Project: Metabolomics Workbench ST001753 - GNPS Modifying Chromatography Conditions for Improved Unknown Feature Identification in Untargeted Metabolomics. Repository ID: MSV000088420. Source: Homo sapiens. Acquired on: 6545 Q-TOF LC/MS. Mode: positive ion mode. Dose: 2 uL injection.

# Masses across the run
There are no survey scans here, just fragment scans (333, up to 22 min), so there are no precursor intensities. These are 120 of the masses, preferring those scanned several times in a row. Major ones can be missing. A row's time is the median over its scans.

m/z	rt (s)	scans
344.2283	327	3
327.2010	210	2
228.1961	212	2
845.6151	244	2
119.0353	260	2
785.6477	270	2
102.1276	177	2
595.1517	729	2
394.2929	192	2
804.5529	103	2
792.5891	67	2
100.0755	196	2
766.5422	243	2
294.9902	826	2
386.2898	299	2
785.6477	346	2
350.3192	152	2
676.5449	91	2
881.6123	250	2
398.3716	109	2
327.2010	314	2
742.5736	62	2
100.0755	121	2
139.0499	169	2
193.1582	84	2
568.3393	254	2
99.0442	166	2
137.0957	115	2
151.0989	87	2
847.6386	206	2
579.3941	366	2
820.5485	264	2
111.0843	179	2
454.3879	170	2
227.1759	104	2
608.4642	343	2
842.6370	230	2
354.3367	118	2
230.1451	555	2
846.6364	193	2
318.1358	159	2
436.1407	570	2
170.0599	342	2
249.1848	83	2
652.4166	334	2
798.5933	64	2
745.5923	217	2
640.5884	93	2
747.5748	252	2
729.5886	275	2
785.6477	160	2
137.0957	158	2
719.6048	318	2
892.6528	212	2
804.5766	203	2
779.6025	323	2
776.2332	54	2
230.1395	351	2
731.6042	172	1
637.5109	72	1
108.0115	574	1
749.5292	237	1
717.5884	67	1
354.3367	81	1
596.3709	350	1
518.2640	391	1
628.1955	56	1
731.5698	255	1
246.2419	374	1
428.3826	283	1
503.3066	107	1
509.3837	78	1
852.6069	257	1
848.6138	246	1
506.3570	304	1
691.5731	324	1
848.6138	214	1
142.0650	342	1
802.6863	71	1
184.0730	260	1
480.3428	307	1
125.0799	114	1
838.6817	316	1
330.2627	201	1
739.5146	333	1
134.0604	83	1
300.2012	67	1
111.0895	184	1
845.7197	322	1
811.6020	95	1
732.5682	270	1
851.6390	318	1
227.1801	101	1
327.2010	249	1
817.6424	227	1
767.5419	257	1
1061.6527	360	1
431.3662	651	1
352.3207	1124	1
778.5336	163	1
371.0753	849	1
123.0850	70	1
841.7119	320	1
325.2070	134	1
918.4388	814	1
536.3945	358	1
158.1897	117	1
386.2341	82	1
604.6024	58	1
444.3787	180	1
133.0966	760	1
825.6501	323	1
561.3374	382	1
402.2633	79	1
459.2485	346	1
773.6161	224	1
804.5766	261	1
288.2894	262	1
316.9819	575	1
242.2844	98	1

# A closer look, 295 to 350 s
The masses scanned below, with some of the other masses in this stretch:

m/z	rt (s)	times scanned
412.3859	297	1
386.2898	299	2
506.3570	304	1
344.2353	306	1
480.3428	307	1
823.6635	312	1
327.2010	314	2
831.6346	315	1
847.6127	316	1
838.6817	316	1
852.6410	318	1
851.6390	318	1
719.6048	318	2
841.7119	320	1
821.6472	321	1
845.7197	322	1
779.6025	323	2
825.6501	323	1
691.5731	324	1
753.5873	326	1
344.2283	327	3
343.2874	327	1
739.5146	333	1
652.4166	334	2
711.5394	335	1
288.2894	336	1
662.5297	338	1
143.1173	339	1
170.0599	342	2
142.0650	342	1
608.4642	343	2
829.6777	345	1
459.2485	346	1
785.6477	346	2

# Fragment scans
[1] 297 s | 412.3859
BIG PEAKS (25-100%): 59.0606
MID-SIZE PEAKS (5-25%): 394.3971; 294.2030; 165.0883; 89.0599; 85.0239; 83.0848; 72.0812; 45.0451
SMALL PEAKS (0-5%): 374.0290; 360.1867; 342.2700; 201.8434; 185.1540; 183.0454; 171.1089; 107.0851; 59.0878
Fragments with one fitting formula: 89.0599 C4H9O2+, 83.0848 C6H11+, 72.0812 C4H10N+, 59.0606 C2H7N2+.

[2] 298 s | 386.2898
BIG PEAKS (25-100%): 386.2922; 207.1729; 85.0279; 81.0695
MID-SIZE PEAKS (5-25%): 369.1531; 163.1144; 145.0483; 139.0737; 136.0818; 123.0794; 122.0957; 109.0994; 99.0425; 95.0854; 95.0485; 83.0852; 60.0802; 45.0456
Level 3: CAR 14:1;O | C21H39NO5 | [M+H]+.
Peak formulas, by exact mass:
386.2922 = C21H40NO5+ (precursor)
207.1729 = C14H23O+
145.0483 = C6H9O4+
123.0794 = C8H11O+
122.0957 = C8H12N+
95.0854 = C7H11+
95.0485 = C6H7O+
85.0279 = C4H5O2+
83.0852 = C6H11+
81.0695 = C6H9+
60.0802 = C3H10N+

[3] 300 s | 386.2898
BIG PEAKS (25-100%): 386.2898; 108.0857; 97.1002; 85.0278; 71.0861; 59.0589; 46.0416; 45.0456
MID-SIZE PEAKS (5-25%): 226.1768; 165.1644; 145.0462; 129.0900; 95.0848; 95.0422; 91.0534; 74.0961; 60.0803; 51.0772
CAR 14:1;O, C21H39NO5, [M+H]+; acylcarnitine by its class-specific fragments. The places of the oxygens and of any double bond are not determined.
Peak formulas, by exact mass:
386.2898 = C21H40NO5+ (precursor)
165.1644 = C12H21+
129.0900 = C7H13O2+
97.1002 = C7H13+
95.0848 = C7H11+
91.0534 = C7H7+
85.0278 = C4H5O2+
74.0961 = C4H12N+
71.0861 = C5H11+
60.0803 = C3H10N+

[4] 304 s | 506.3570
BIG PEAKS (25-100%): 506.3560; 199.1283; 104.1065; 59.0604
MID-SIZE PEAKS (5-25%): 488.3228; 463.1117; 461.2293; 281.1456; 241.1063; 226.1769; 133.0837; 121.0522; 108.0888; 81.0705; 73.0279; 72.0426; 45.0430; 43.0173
Fragments with one fitting formula: 104.1065 C5H14NO+, 81.0705 C6H9+, 73.0279 C3H5O2+, 59.0604 C2H7N2+, 43.0173 C2H3O+. Commonly read as 104.1065 (choline), though other structures fit.

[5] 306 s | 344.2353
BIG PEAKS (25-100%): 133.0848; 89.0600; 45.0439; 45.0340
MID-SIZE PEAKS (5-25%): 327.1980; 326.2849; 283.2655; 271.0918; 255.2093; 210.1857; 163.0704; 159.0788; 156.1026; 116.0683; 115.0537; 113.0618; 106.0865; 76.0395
Fragments with one fitting formula: 156.1026 C8H14NO2+, 115.0537 C9H7+, 106.0865 C4H12NO2+, 89.0600 C4H9O2+, 76.0395 C2H6NO2+, 45.0340 C2H5O+. Commonly read as 89.0600 (polyethylene glycol unit), though other structures fit.

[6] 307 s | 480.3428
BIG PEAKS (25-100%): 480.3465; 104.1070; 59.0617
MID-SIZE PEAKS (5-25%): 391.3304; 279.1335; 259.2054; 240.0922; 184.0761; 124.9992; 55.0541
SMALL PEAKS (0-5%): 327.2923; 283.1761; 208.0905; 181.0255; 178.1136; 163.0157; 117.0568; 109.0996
Likely the lipid LPC O-16:1 (C24H50NO6P, [M+H]+).
Peak formulas, by exact mass:
480.3465 = C24H51NO6P+ (precursor)
391.3304 = C22H48O3P+
279.1335 = C12H24O5P+
259.2054 = C18H27O+
181.0255 = C5H10O5P+
163.0157 = C5H8O4P+
124.9992 = C2H6O4P+
104.1070 = C5H14NO+
55.0541 = C4H7+

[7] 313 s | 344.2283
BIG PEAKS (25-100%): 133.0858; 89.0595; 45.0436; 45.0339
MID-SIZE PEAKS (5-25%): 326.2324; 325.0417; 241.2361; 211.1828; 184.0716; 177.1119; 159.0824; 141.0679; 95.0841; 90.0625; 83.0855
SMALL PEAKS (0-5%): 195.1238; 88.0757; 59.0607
Likely heptaethylene glycol, OCCOCCOCCOCCOCCOCCOCCO (C14H30O8, [M+NH4]+).
Candidates for C14H30O8 [M+NH4]+, with the chance of each:
heptaethylene glycol, OCCOCCOCCOCCOCCOCCOCCO (0.74)
not listed (0.26)
Peak formulas, by exact mass:
195.1238 = C8H19O5+
177.1119 = C8H17O4+
133.0858 = C6H13O3+
89.0595 = C4H9O2+
83.0855 = C6H11+
45.0339 = C2H5O+

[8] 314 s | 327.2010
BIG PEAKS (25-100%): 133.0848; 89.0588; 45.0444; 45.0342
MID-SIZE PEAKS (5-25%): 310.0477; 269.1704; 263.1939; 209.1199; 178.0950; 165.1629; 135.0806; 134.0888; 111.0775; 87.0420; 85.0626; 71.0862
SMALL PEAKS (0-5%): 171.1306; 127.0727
Likely heptaethylene glycol, OCCOCCOCCOCCOCCOCCOCCO (C14H30O8, [M+H]+).
Candidates for C14H30O8 [M+H]+, with the chance of each:
heptaethylene glycol, OCCOCCOCCOCCOCCOCCOCCO (0.90)
not listed (0.10)
Peak formulas, by exact mass:
165.1629 = C12H21+
135.0806 = C9H11O+
133.0848 = C6H13O3+
89.0588 = C4H9O2+
71.0862 = C5H11+
45.0342 = C2H5O+

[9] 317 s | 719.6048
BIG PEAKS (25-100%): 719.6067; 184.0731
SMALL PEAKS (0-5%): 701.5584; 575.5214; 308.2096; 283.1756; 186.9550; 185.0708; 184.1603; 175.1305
[M+H]+ of SM 35:0;O2, C40H83N2O6P (rule-based lipid annotation).
Peak formulas, by exact mass:
719.6067 = C40H84N2O6P+ (precursor)
184.0731 = C5H15NO4P+

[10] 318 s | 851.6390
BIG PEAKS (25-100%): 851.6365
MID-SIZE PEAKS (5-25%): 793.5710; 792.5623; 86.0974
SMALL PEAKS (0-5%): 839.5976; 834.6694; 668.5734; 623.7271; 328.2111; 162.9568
Losses from the precursor: C3H9N to 792.5623. Fragments with one fitting formula: 86.0974 C5H12N+. Commonly read as 86.0974 (leucine or isoleucine immonium), though other structures fit.

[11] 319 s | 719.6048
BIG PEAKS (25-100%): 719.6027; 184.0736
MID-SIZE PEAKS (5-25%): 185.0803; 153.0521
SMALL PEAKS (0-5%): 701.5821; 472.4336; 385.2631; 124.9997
[M+H]+ of SM 35:0;O2, C40H83N2O6P (rule-based lipid annotation). Sum composition; the individual chains are not resolved.
Peak formulas, by exact mass:
719.6027 = C40H84N2O6P+ (precursor)
184.0736 = C5H15NO4P+

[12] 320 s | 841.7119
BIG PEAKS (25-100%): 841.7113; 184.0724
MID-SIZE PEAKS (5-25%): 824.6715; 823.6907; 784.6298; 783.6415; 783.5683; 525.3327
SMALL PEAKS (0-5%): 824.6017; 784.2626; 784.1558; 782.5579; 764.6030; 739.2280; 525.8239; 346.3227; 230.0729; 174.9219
SM 44:2;O2, C49H97N2O6P, [M+H]+; sphingomyelin by its class-specific fragments. Only the total of carbons and double bonds is known.
Peak formulas, by exact mass:
841.7113 = C49H98N2O6P+ (precursor)
783.6415 = C45H88N2O6P+
184.0724 = C5H15NO4P+

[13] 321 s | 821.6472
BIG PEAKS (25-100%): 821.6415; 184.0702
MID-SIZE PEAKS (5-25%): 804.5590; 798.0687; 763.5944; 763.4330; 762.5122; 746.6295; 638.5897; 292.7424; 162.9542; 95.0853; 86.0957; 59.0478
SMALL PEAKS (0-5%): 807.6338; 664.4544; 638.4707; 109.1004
Fragments with one fitting formula: 95.0853 C7H11+, 86.0957 C5H12N+. Commonly read as 86.0957 (leucine or isoleucine immonium), though other structures fit.

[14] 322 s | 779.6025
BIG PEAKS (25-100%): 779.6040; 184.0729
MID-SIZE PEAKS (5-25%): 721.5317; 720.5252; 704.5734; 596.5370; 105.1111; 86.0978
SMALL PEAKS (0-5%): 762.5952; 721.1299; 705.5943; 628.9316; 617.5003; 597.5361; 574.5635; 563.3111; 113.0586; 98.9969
Tentative composition C43H85N2NaO6P+.
Peak formulas, by exact mass:
779.6040 = C43H85N2NaO6P+ (precursor)
720.5252 = C40H76NNaO6P+
113.0586 = C6H9O2+

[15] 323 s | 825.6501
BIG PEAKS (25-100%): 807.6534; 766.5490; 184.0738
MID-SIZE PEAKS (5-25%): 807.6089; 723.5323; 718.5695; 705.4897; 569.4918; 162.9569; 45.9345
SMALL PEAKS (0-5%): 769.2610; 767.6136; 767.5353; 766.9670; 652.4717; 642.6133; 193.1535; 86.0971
Tentative composition C47H90N2O7P+.

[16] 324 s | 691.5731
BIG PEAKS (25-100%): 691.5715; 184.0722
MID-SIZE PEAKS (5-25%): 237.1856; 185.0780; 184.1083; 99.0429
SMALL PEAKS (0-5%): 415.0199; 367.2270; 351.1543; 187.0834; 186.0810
Lipid: SM 33:0;O2 (C38H79N2O6P, [M+H]+).
Peak formulas, by exact mass:
691.5715 = C38H80N2O6P+ (precursor)
237.1856 = C15H25O2+
184.1083 = C6H19NO3P+
184.0722 = C5H15NO4P+
99.0429 = C5H7O2+

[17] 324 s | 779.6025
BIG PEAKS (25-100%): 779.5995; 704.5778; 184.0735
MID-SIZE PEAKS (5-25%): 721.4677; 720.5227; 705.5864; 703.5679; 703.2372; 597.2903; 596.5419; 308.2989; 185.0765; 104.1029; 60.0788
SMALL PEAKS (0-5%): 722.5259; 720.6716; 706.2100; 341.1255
Tentative composition C43H85N2NaO6P+. This scan alone may not settle the call.

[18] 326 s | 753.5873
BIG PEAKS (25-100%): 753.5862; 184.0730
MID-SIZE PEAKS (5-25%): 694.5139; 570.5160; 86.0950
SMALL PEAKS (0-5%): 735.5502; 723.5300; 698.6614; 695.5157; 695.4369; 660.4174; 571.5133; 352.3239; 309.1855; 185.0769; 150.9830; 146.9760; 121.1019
Tentative composition C41H83N2NaO6P+.
Peak formulas, by exact mass:
753.5862 = C41H83N2NaO6P+ (precursor)
694.5139 = C38H74NNaO6P+
571.5133 = C35H68N2NaO2+

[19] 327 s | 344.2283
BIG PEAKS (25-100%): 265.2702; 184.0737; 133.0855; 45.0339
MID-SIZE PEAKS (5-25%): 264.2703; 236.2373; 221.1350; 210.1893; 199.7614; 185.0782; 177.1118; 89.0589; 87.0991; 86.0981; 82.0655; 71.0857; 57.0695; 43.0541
Losses from the precursor: SO3 to 264.2703. Fragments with one fitting formula: 89.0589 C4H9O2+, 82.0655 C5H8N+, 71.0857 C5H11+, 57.0695 C4H9+, 45.0339 C2H5O+, 43.0541 C3H7+. Commonly read as 89.0589 (polyethylene glycol unit), though other structures fit.

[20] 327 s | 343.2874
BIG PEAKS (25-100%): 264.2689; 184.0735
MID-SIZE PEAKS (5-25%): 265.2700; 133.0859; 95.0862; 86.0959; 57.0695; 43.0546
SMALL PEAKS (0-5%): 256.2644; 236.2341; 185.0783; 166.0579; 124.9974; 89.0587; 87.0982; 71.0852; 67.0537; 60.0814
Fragments with one fitting formula: 95.0862 C7H11+, 86.0959 C5H12N+, 57.0695 C4H9+, 43.0546 C3H7+.

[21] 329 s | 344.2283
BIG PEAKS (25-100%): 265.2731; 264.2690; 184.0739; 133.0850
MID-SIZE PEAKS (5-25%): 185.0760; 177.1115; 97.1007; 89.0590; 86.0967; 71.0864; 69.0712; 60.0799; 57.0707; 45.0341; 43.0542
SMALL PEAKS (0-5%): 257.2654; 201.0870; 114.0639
Fragments with one fitting formula: 97.1007 C7H13+, 89.0590 C4H9O2+, 86.0967 C5H12N+, 71.0864 C5H11+, 60.0799 C3H10N+, 57.0707 C4H9+, 45.0341 C2H5O+, 43.0542 C3H7+. Commonly read as 89.0590 (polyethylene glycol unit), though other structures fit.

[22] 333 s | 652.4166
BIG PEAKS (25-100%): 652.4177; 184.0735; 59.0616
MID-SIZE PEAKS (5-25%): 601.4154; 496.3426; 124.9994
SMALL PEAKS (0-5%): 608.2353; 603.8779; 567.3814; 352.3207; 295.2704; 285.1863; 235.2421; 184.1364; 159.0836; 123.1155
Tentatively the lipid PC 24:1;O2 (C32H63NO10P, [M]+).
Peak formulas, by exact mass:
652.4177 = C32H63NO10P+ (precursor)
496.3426 = C24H51NO7P+
352.3207 = C22H42NO2+
184.0735 = C5H15NO4P+
124.9994 = C2H6O4P+

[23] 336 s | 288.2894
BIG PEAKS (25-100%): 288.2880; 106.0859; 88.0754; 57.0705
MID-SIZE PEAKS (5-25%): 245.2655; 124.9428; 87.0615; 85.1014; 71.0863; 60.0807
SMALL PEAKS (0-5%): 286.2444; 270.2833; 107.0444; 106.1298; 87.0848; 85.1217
Ion formula C17H38NO2+; adduct and structure open.
Peak formulas, by exact mass:
288.2880 = C17H38NO2+ (precursor)
85.1014 = C6H13+
71.0863 = C5H11+
57.0705 = C4H9+

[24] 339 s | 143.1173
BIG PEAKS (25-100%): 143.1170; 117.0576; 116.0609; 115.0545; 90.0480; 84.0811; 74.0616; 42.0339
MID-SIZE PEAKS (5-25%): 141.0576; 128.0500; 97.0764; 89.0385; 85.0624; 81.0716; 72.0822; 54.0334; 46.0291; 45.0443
Tentative composition C7H15N2O+.

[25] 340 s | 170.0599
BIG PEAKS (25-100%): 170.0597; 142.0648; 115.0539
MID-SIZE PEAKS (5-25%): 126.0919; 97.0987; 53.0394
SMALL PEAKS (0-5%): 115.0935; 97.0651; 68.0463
Ion formula C11H8NO+; adduct and structure open.
Peak formulas, by exact mass:
170.0597 = C11H8NO+ (precursor)
142.0648 = C10H8N+
115.0539 = C9H7+

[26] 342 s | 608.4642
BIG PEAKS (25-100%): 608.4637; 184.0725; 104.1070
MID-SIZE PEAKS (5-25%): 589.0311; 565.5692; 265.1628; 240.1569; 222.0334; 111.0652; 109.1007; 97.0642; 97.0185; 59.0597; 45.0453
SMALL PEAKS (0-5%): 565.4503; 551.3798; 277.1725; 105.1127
LPC 24:0, C32H66NO7P, [M+H]+; lysophosphatidylcholine by its class-specific fragments. Branching and the place of the chain on the backbone are not determined.
Peak formulas, by exact mass:
608.4637 = C32H67NO7P+ (precursor)
184.0725 = C5H15NO4P+
109.1007 = C8H13+
104.1070 = C5H14NO+
97.0642 = C6H9O+

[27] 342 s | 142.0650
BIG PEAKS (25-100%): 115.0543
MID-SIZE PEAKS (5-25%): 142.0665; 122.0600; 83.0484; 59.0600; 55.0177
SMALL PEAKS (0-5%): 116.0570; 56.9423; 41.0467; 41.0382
Tentative composition C10H8N+.
Peak formulas, by exact mass:
142.0665 = C10H8N+ (precursor)
115.0543 = C9H7+

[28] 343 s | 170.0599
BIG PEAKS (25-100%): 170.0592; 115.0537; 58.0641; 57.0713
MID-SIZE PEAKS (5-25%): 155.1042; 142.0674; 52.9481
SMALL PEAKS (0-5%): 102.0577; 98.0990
Ion formula C11H8NO+; adduct and structure open.
Peak formulas, by exact mass:
170.0592 = C11H8NO+ (precursor)
115.0537 = C9H7+

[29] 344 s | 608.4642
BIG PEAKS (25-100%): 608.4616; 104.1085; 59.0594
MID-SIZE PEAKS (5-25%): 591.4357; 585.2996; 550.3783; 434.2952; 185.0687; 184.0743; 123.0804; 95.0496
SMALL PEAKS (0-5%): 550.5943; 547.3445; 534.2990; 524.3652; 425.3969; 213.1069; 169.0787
Ion formula C32H67NO7P+; adduct and structure open.

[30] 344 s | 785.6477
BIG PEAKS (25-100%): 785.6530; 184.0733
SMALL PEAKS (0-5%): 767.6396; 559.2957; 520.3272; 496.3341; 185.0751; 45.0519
[M+H]+ of SM 40:2;O2, C45H89N2O6P.
Peak formulas, by exact mass:
785.6530 = C45H90N2O6P+ (precursor)
184.0733 = C5H15NO4P+

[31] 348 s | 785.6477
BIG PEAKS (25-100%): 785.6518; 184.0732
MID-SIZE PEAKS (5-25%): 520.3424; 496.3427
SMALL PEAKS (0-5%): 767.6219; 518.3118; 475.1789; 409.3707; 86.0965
Likely the lipid SM 40:2;O2 (C45H89N2O6P, [M+H]+). This scan alone may not settle the call.
Peak formulas, by exact mass:
785.6518 = C45H90N2O6P+ (precursor)
184.0732 = C5H15NO4P+

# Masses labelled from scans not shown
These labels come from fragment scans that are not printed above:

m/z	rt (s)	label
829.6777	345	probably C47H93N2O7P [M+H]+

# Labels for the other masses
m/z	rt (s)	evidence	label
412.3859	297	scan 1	unassigned
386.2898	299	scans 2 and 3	CAR 14:1;O, C21H39NO5 [M+H]+
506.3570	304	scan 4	unassigned
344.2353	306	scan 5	unassigned
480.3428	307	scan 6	likely LPC O-16:1, C24H50NO6P [M+H]+
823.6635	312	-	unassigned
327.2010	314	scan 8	likely heptaethylene glycol, C14H30O8 [M+H]+, usually a lab contaminant
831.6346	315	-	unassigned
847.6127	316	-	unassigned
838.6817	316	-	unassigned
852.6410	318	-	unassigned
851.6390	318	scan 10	unassigned
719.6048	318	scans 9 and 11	SM 35:0;O2, C40H83N2O6P [M+H]+
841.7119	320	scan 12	SM 44:2;O2, C49H97N2O6P [M+H]+
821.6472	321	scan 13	unassigned
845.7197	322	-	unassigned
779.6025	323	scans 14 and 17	tentatively C43H85N2NaO6P+
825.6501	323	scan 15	tentatively C47H90N2O7P+
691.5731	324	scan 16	SM 33:0;O2, C38H79N2O6P [M+H]+
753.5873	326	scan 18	tentatively C41H83N2NaO6P+
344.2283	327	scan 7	likely heptaethylene glycol, C14H30O8 [M+NH4]+, usually a lab contaminant
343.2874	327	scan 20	unassigned
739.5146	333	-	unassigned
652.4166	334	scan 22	tentatively PC 24:1;O2, C32H63NO10P [M]+
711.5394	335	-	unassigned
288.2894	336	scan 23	C17H38NO2+
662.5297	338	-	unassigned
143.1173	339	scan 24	tentatively C7H15N2O+
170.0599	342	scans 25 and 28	C11H8NO+
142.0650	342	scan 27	tentatively C10H8N+
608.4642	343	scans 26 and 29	LPC 24:0, C32H66NO7P [M+H]+
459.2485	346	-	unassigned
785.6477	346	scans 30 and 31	SM 40:2;O2, C45H89N2O6P [M+H]+